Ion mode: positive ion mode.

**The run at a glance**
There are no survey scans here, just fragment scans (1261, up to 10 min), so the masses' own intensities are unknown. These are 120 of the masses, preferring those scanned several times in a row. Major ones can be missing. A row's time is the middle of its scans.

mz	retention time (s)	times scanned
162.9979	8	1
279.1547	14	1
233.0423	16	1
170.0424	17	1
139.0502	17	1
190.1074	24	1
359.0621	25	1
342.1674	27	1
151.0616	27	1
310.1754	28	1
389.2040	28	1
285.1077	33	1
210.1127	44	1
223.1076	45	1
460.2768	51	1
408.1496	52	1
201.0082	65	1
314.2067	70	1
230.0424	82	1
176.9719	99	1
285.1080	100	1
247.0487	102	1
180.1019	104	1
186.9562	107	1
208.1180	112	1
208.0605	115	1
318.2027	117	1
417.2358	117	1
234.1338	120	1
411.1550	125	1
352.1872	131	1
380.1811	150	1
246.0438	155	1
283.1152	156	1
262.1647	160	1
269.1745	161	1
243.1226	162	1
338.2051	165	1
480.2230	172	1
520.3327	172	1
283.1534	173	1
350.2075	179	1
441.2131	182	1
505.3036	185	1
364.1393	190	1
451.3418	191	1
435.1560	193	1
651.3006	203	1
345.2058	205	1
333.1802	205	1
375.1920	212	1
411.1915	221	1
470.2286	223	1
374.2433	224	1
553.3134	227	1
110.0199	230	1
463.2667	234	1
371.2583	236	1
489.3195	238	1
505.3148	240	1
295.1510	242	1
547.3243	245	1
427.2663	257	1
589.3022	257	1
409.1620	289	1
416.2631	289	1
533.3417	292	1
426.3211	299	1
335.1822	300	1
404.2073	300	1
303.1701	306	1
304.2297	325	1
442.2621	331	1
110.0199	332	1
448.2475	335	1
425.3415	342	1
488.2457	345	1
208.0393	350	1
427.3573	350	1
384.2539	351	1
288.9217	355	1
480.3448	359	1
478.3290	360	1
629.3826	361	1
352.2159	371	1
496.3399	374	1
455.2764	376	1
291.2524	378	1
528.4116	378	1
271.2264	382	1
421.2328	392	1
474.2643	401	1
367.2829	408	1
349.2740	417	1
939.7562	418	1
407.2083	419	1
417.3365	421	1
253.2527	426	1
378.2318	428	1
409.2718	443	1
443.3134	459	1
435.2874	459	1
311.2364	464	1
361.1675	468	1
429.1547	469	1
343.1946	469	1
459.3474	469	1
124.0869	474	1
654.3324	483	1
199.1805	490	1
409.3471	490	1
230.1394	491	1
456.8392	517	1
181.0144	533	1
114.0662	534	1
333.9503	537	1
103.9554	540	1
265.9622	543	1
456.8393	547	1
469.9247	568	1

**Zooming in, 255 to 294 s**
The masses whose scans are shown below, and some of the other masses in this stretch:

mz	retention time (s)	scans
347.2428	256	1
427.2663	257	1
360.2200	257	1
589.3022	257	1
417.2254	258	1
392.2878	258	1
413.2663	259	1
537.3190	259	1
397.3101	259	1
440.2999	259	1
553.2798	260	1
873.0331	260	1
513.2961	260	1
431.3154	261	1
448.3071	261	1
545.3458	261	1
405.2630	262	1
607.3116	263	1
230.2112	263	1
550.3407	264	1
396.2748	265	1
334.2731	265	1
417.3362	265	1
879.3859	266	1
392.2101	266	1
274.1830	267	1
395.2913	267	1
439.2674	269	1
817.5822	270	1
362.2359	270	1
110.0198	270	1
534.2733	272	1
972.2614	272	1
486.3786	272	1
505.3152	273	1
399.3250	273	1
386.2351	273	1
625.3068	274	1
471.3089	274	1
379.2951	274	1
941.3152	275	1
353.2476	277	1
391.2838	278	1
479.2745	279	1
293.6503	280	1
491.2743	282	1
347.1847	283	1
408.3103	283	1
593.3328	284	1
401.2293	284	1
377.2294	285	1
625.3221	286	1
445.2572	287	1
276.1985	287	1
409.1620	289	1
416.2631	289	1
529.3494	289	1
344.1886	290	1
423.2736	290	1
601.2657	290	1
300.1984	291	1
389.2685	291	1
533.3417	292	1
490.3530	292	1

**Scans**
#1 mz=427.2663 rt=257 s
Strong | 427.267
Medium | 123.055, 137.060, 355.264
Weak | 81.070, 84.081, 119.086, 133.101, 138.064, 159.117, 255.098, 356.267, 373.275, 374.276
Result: Low-mass fragments fit 159.117 C12H15+, 133.101 C10H13+, 123.055 C6H7N2O+, 119.086 C9H11+, 84.081 C5H10N+, 81.070 C6H9+. Commonly read as 84.081 (lysine or pipecolate immonium), though other structures fit.

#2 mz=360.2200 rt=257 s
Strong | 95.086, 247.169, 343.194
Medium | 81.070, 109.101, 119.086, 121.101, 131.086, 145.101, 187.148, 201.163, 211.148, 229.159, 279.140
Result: Ion formula probably C18H34NO4S+.
Peak assignments: 343.194 C18H31O4S+ (NH3 lost); 279.140 C16H23O2S+; 247.169 C16H23O2+; 229.159 C16H21O+; 211.148 C16H19+; 201.163 C15H21+; 187.148 C14H19+; 145.101 C11H13+; 131.086 C10H11+; 121.101 C9H13+; 119.086 C9H11+; 109.101 C8H13+; 95.086 C7H11+; 81.070 C6H9+

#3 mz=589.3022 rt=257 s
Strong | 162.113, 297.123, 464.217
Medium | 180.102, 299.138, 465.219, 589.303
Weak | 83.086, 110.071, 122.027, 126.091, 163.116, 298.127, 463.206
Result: Likely formula C33H40N4O6 ([M+H]+, ion C33H41N4O6+). Likely class: Tetrapyrroles and derivatives.
Peak assignments: 589.303 C33H41N4O6+ precursor; 464.217 C26H30N3O5+; 299.138 C17H19N2O3+; 297.123 C17H17N2O3+; 180.102 C10H14NO2+; 162.113 C7H16NO3+; 126.091 C7H12NO+; 110.071 C5H8N3+; 83.086 C6H11+

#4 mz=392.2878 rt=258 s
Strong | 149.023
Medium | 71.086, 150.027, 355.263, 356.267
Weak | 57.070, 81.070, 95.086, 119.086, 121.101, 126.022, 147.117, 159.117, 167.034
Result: Likely formula C24H38O4 ([M+H]+, ion C24H39O4+). The selected precursor is its M+1 isotope peak.

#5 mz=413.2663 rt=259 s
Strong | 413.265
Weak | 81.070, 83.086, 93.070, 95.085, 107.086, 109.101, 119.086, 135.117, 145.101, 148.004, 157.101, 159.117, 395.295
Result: Ion formula probably C24H38NaO4+.
Chance of each structure for C24H38O4 [M+Na]+: 3a,7k-chenodeoxy-cholic-acid, CC(CCC(=O)O)C1CCC2C3C(=O)CC4CC(O)CCC4(C)C3CCC12C: 0.11; other: 0.89
Peak assignments: 413.265 C24H38NaO4+ precursor; 159.117 C12H15+; 157.101 C12H13+; 145.101 C11H13+; 135.117 C10H15+; 119.086 C9H11+; 109.101 C8H13+; 107.086 C8H11+; 95.085 C7H11+; 93.070 C7H9+; 83.086 C6H11+; 81.070 C6H9+

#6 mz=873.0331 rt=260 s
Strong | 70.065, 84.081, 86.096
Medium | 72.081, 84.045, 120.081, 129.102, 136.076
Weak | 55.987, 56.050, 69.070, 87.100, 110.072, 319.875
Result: Low-mass fragments fit 136.076 C8H10NO+, 120.081 C8H10N+, 86.096 C5H12N+, 84.081 C5H10N+, 84.045 C4H6NO+, 72.081 C4H10N+, 70.065 C4H8N+, 69.070 C5H9+, 56.050 C3H6N+. Commonly read as 136.076 (tyrosine immonium), 120.081 (phenylalanine immonium), 86.096 (leucine or isoleucine immonium), though other structures fit.

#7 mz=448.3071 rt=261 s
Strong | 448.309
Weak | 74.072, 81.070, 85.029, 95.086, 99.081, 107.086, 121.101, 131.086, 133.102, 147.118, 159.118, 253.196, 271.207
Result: Ion formula probably C26H42NO5+. This scan alone may not settle the call.
Peak assignments: 448.309 C26H42NO5+ precursor; 271.207 C19H27O+; 253.196 C19H25+; 159.118 C12H15+; 147.118 C11H15+; 133.102 C10H13+; 131.086 C10H11+; 121.101 C9H13+; 107.086 C8H11+; 99.081 C6H11O+; 95.086 C7H11+; 85.029 C4H5O2+; 81.070 C6H9+

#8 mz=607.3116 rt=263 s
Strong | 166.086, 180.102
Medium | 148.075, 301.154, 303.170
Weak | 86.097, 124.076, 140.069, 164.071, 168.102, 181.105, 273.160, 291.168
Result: Ion formula C33H43N4O7+; adduct and structure open. Likely class: Tetrapyrroles and derivatives.
Peak assignments: 303.170 C17H23N2O3+; 301.154 C17H21N2O3+; 180.102 C10H14NO2+; 168.102 C9H14NO2+; 166.086 C9H12NO2+; 148.075 C9H10NO+; 124.076 C7H10NO+; 86.097 C5H12N+

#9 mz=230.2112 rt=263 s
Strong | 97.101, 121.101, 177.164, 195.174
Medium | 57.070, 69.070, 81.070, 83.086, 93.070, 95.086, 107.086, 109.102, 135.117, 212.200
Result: Ion formula C13H28NO2+; adduct and structure open. Likely class: Fatty Acyls.
Peak assignments: 212.200 C13H26NO+ (H2O lost); 195.174 C13H23O+ (H2O + NH3 lost); 177.164 C13H21+ (2 H2O + NH3 lost); 135.117 C10H15+; 121.101 C9H13+; 109.102 C8H13+; 107.086 C8H11+; 97.101 C7H13+; 95.086 C7H11+; 93.070 C7H9+; 83.086 C6H11+; 81.070 C6H9+; 69.070 C5H9+; 57.070 C4H9+

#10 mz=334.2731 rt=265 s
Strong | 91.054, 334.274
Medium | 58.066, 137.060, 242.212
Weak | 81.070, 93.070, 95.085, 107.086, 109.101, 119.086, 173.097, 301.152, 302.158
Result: Likely formula C21H36NO2 ([M]+, ion C21H36NO2+). Likely class: Benzene and substituted derivatives.
Chance of each structure for C21H36NO2 [M]+: C[N+](C)(CCCCCCCCCCCC(=O)O)Cc1ccccc1 (in silico): 0.22; other: 0.78
Peak assignments: 334.274 C21H36NO2+ precursor; 242.212 C14H28NO2+ (C7H8 lost); 173.097 C12H13O+; 137.060 C8H9O2+; 119.086 C9H11+; 109.101 C8H13+; 107.086 C8H11+; 95.085 C7H11+; 93.070 C7H9+; 91.054 C7H7+; 81.070 C6H9+; 58.066 C3H8N+

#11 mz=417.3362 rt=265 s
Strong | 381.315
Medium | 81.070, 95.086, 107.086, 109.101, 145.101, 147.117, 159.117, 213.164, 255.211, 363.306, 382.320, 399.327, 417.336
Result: Ion formula C27H45O3+; adduct and structure open. Likely class: Steroids and steroid derivatives.
Peak assignments: 417.336 C27H45O3+ precursor; 399.327 C27H43O2+ (H2O lost); 381.315 C27H41O+ (2 H2O lost); 363.306 C27H39+ (3 H2O lost); 255.211 C19H27+; 213.164 C16H21+; 159.117 C12H15+; 147.117 C11H15+; 145.101 C11H13+; 109.101 C8H13+; 107.086 C8H11+; 95.086 C7H11+; 81.070 C6H9+

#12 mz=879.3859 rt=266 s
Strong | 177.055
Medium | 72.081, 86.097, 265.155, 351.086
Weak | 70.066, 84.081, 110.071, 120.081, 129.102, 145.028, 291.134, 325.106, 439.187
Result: Ion formula probably C48H55N4O12+.
Peak assignments: 439.187 C24H27N2O6+; 291.134 C15H19N2O4+; 265.155 C14H21N2O3+; 177.055 C10H9O3+; 145.028 C9H5O2+; 129.102 C6H13N2O+; 120.081 C8H10N+; 110.071 C5H8N3+; 86.097 C5H12N+; 84.081 C5H10N+; 72.081 C4H10N+; 70.066 C4H8N+

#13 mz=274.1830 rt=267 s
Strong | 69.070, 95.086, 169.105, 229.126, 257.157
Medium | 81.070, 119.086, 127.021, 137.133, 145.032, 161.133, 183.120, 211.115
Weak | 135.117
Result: Ion formula C14H28NO2S+; adduct and structure open.
Peak assignments: 257.157 C14H25O2S+ (NH3 lost); 229.126 C12H21O2S+ (C2H7N lost); 211.115 C12H19OS+; 183.120 C11H19S+ (C3H9NO2 lost); 169.105 C10H17S+; 161.133 C12H17+; 145.032 C6H9O2S+; 137.133 C10H17+; 135.117 C10H15+; 127.021 C6H7OS+; 119.086 C9H11+; 95.086 C7H11+; 81.070 C6H9+; 69.070 C5H9+

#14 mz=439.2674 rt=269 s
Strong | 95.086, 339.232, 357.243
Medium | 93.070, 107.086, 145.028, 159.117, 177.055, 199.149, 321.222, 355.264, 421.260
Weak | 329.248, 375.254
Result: Likely formula C24H38O7 ([M+H]+, ion C24H39O7+).
Peak assignments: 421.260 C24H37O6+ (H2O lost); 375.254 C23H35O4+ (CH2O2 + H2O lost); 357.243 C23H33O3+; 339.232 C23H31O2+; 329.248 C22H33O2+; 321.222 C23H29O+; 199.149 C15H19+; 177.055 C10H9O3+; 159.117 C12H15+; 145.028 C9H5O2+; 107.086 C8H11+; 95.086 C7H11+; 93.070 C7H9+

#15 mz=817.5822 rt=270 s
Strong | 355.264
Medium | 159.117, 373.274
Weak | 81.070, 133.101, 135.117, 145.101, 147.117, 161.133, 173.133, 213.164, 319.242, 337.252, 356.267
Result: Ion formula C48H81O10+; adduct and structure open. Likely class: Steroids and steroid derivatives.
Peak assignments: 373.274 C24H37O3+; 355.264 C24H35O2+; 337.252 C24H33O+; 319.242 C24H31+; 213.164 C16H21+; 173.133 C13H17+; 161.133 C12H17+; 159.117 C12H15+; 147.117 C11H15+; 145.101 C11H13+; 135.117 C10H15+; 133.101 C10H13+; 81.070 C6H9+

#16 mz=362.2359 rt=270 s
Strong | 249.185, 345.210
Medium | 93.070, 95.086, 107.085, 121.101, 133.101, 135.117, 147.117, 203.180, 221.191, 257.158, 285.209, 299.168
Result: Ion formula probably C18H36NO4S+.
Peak assignments: 345.210 C18H33O4S+ (NH3 lost); 299.168 C16H27O3S+; 257.158 C14H25O2S+; 249.185 C16H25O2+; 221.191 C15H25O+; 203.180 C15H23+; 147.117 C11H15+; 135.117 C10H15+; 133.101 C10H13+; 121.101 C9H13+; 107.085 C8H11+; 95.086 C7H11+; 93.070 C7H9+

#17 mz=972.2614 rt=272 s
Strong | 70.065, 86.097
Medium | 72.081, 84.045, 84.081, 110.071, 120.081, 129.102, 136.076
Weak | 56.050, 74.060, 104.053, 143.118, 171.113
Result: Low-mass fragments fit 143.118 C7H15N2O+, 136.076 C8H10NO+, 129.102 C6H13N2O+, 120.081 C8H10N+, 110.071 C5H8N3+, 86.097 C5H12N+, 84.081 C5H10N+, 84.045 C4H6NO+, 74.060 C3H8NO+, 72.081 C4H10N+, 70.065 C4H8N+, 56.050 C3H6N+. Commonly read as 136.076 (tyrosine immonium), 120.081 (phenylalanine immonium), 110.071 (histidine immonium), though other structures fit.

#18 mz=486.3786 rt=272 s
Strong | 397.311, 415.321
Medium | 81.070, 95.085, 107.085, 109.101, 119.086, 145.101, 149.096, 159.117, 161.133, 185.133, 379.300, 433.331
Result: Level 3: related to the [M+NH4]+ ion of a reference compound, CCC1C(O)C2C(CC(O)C3(C)C(C(C)CC(C)C(=O)O)CCC23)C2(C)CCC(O)CC12, with +H2O (+18.0106 Da). Ion formula C27H52NO6+. Treat the relationship as a lead only.
Peak assignments: 433.331 C27H45O4+ (2 H2O + NH3 lost); 415.321 C27H43O3+; 397.311 C27H41O2+; 185.133 C14H17+; 161.133 C12H17+; 159.117 C12H15+; 149.096 C10H13O+; 145.101 C11H13+; 119.086 C9H11+; 109.101 C8H13+; 107.085 C8H11+; 95.085 C7H11+; 81.070 C6H9+

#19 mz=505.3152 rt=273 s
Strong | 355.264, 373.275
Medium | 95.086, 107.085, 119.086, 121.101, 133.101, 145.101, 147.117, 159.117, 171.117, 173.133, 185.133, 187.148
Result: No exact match. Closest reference: Muricholic acid, CC(CCC(=O)O)C1CCC2C3C(O)C(O)C4CC(O)CCC4(C)C3CCC12C ([M+H-2H2O]+ 373.2737), shifted by +132.0423 (+C5H8O4). That gives C29H45O7+. The link is tentative.
Peak assignments: 373.275 C24H37O3+; 355.264 C24H35O2+; 187.148 C14H19+; 185.133 C14H17+; 173.133 C13H17+; 159.117 C12H15+; 147.117 C11H15+; 145.101 C11H13+; 133.101 C10H13+; 121.101 C9H13+; 119.086 C9H11+; 107.085 C8H11+; 95.086 C7H11+

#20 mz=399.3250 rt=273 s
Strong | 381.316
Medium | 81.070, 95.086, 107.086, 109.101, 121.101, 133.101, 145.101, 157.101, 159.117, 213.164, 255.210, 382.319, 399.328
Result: Ion formula C27H43O2+; adduct and structure open. Likely class: Steroids and steroid derivatives.
Peak assignments: 399.328 C27H43O2+ precursor; 381.316 C27H41O+ (H2O lost); 255.210 C19H27+; 213.164 C16H21+; 159.117 C12H15+; 157.101 C12H13+; 145.101 C11H13+; 133.101 C10H13+; 121.101 C9H13+; 109.101 C8H13+; 107.086 C8H11+; 95.086 C7H11+; 81.070 C6H9+

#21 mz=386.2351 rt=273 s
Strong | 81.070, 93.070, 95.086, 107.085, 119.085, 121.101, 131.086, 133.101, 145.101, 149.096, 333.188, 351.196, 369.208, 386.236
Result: Ion formula C20H36NO4S+; adduct and structure open.
Peak assignments: 386.236 C20H36NO4S+ precursor; 369.208 C20H33O4S+ (NH3 lost); 333.188 C20H29O2S+ (2 H2O + NH3 lost); 149.096 C10H13O+; 145.101 C11H13+; 133.101 C10H13+; 131.086 C10H11+; 121.101 C9H13+; 119.085 C9H11+; 107.085 C8H11+; 95.086 C7H11+; 93.070 C7H9+; 81.070 C6H9+

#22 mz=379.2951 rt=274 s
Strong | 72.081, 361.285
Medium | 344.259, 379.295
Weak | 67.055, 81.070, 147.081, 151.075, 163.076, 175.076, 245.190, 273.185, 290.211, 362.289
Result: Ion formula C22H39N2O3+; adduct and structure open.
Peak assignments: 379.295 C22H39N2O3+ precursor; 361.285 C22H37N2O2+ (H2O lost); 344.259 C22H34NO2+ (H2O + NH3 lost); 290.211 C18H28NO2+ (C4H11NO lost); 245.190 C17H25O+; 175.076 C11H11O2+; 163.076 C10H11O2+; 151.075 C9H11O2+; 147.081 C10H11O+; 81.070 C6H9+; 72.081 C4H10N+; 67.055 C5H7+

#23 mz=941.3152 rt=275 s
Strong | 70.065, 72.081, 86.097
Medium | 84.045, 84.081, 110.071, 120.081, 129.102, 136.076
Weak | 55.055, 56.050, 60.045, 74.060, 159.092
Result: Low-mass fragments fit 159.092 C10H11N2+, 136.076 C8H10NO+, 120.081 C8H10N+, 110.071 C5H8N3+, 86.097 C5H12N+, 84.081 C5H10N+, 84.045 C4H6NO+, 74.060 C3H8NO+, 72.081 C4H10N+, 70.065 C4H8N+, 60.045 C2H6NO+, 56.050 C3H6N+, 55.055 C4H7+. Commonly read as 136.076 (tyrosine immonium), 120.081 (phenylalanine immonium), 110.071 (histidine immonium), though other structures fit.

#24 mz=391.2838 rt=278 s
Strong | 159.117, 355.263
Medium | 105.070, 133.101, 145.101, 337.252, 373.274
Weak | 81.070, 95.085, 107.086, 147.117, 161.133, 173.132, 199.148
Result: Likely formula C24H38O4 ([M+H]+, ion C24H39O4+). Likely class: Steroids and steroid derivatives.
Chance of each structure for C24H38O4 [M+H]+: CC(CCC(=O)O)C1CCC2C3CC(=O)C4CC(O)CCC4(C)C3CCC12C: 0.09; 3beta,7beta-Dihydroxychol-5-en-24-oic Acid, CC(CCC(=O)O)C1CCC2C3C(O)C=C4CC(O)CCC4(C)C3CCC12C: 0.05; other: 0.86
Peak assignments: 373.274 C24H37O3+ (H2O lost); 355.263 C24H35O2+ (2 H2O lost); 337.252 C24H33O+ (3 H2O lost); 199.148 C15H19+; 173.132 C13H17+; 161.133 C12H17+; 159.117 C12H15+; 147.117 C11H15+; 145.101 C11H13+; 133.101 C10H13+; 107.086 C8H11+; 105.070 C8H9+; 95.085 C7H11+; 81.070 C6H9+

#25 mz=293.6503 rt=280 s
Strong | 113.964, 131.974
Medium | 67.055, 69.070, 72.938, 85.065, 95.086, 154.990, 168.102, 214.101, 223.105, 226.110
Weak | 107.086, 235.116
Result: Low-mass fragments fit 85.065 C5H9O+, 69.070 C5H9+, 67.055 C5H7+.

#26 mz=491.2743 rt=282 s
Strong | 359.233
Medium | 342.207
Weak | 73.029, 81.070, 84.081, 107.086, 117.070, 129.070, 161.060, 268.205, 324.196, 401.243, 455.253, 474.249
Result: Ion formula probably C26H39N2O7+.
Peak assignments: 474.249 C26H36NO7+ (NH3 lost); 455.253 C26H35N2O5+ (2 H2O lost); 401.243 C23H33N2O4+ (C3H6O3 lost); 359.233 C21H31N2O3+; 342.207 C21H28NO3+; 324.196 C21H26NO2+; 268.205 C19H26N+; 161.060 C10H9O2+; 129.070 C10H9+; 117.070 C9H9+; 107.086 C8H11+; 84.081 C5H10N+; 81.070 C6H9+; 73.029 C3H5O2+

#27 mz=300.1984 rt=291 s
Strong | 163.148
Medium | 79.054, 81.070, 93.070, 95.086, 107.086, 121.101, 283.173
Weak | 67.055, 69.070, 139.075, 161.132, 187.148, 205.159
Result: Ion formula C16H30NO2S+; adduct and structure open.
Peak assignments: 283.173 C16H27O2S+ (NH3 lost); 205.159 C14H21O+; 187.148 C14H19+; 163.148 C12H19+; 161.132 C12H17+; 139.075 C8H11O2+; 121.101 C9H13+; 107.086 C8H11+; 95.086 C7H11+; 93.070 C7H9+; 81.070 C6H9+; 79.054 C6H7+; 69.070 C5H9+; 67.055 C5H7+

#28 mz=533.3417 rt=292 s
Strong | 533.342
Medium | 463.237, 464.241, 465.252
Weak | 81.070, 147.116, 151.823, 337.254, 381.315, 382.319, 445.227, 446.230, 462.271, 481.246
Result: Low-mass fragments fit 147.116 C11H15+, 81.070 C6H9+.

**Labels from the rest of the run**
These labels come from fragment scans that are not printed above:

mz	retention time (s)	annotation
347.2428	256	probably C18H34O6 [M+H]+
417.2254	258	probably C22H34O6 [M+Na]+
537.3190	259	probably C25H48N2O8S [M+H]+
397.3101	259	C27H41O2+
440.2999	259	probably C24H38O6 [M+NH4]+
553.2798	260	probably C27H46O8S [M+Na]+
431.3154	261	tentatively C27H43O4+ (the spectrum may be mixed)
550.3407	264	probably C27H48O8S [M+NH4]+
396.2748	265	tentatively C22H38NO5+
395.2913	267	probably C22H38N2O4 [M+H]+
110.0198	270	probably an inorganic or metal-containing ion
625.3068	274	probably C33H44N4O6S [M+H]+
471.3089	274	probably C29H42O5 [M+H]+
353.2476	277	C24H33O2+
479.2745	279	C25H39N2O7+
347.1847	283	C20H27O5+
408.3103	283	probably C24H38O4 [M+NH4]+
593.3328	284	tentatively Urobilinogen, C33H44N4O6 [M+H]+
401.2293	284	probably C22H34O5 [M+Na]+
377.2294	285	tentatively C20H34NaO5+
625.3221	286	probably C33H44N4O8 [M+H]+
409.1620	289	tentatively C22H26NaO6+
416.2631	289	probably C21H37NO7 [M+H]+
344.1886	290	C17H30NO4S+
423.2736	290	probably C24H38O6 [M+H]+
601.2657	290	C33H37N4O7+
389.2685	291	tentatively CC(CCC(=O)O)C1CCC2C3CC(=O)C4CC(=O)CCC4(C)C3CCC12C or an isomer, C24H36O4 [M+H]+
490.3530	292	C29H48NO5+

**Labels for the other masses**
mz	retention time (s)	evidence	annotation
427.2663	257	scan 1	no label
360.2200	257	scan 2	tentatively C18H34NO4S+
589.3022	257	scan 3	probably C33H40N4O6 [M+H]+
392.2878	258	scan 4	perhaps an isotope peak of C24H39O4+
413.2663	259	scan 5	tentatively C24H38NaO4+
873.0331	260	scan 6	no label
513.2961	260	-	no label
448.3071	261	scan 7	tentatively C26H42NO5+
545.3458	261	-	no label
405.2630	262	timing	probably [M+H-H2O]+ of the molecule that gives 440.2999 (C24H38O6)
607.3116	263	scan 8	C33H43N4O7+
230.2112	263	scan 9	C13H28NO2+
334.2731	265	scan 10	probably C21H36NO2 [M]+
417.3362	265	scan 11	C27H45O3+
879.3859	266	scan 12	tentatively C48H55N4O12+
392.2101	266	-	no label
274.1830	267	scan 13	C14H28NO2S+
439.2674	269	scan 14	probably C24H38O7 [M+H]+
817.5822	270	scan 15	C48H81O10+
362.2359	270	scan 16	tentatively C18H36NO4S+
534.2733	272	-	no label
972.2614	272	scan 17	no label
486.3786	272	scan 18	C27H52NO6+
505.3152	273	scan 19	C29H45O7+
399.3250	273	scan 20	C27H43O2+
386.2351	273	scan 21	C20H36NO4S+
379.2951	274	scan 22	C22H39N2O3+
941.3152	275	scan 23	no label
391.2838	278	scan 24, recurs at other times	probably C24H38O4 [M+H]+ (perhaps background, or a peak's tail)
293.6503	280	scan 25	no label
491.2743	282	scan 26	tentatively C26H39N2O7+
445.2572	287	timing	probably [M+Na]+ of the molecule that gives 423.2736 (C24H38O6)
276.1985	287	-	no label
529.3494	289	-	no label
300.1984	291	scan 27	C16H30NO2S+
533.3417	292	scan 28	no label

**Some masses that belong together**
- At 259 s, 2 masses probably come from one molecule, C24H38O6: 440.2999 [M+NH4]+ and 405.2630 [M+H-H2O]+.
- At 290 s, 2 masses probably come from one molecule, C24H38O6: 423.2736 [M+H]+ and 445.2572 [M+Na]+.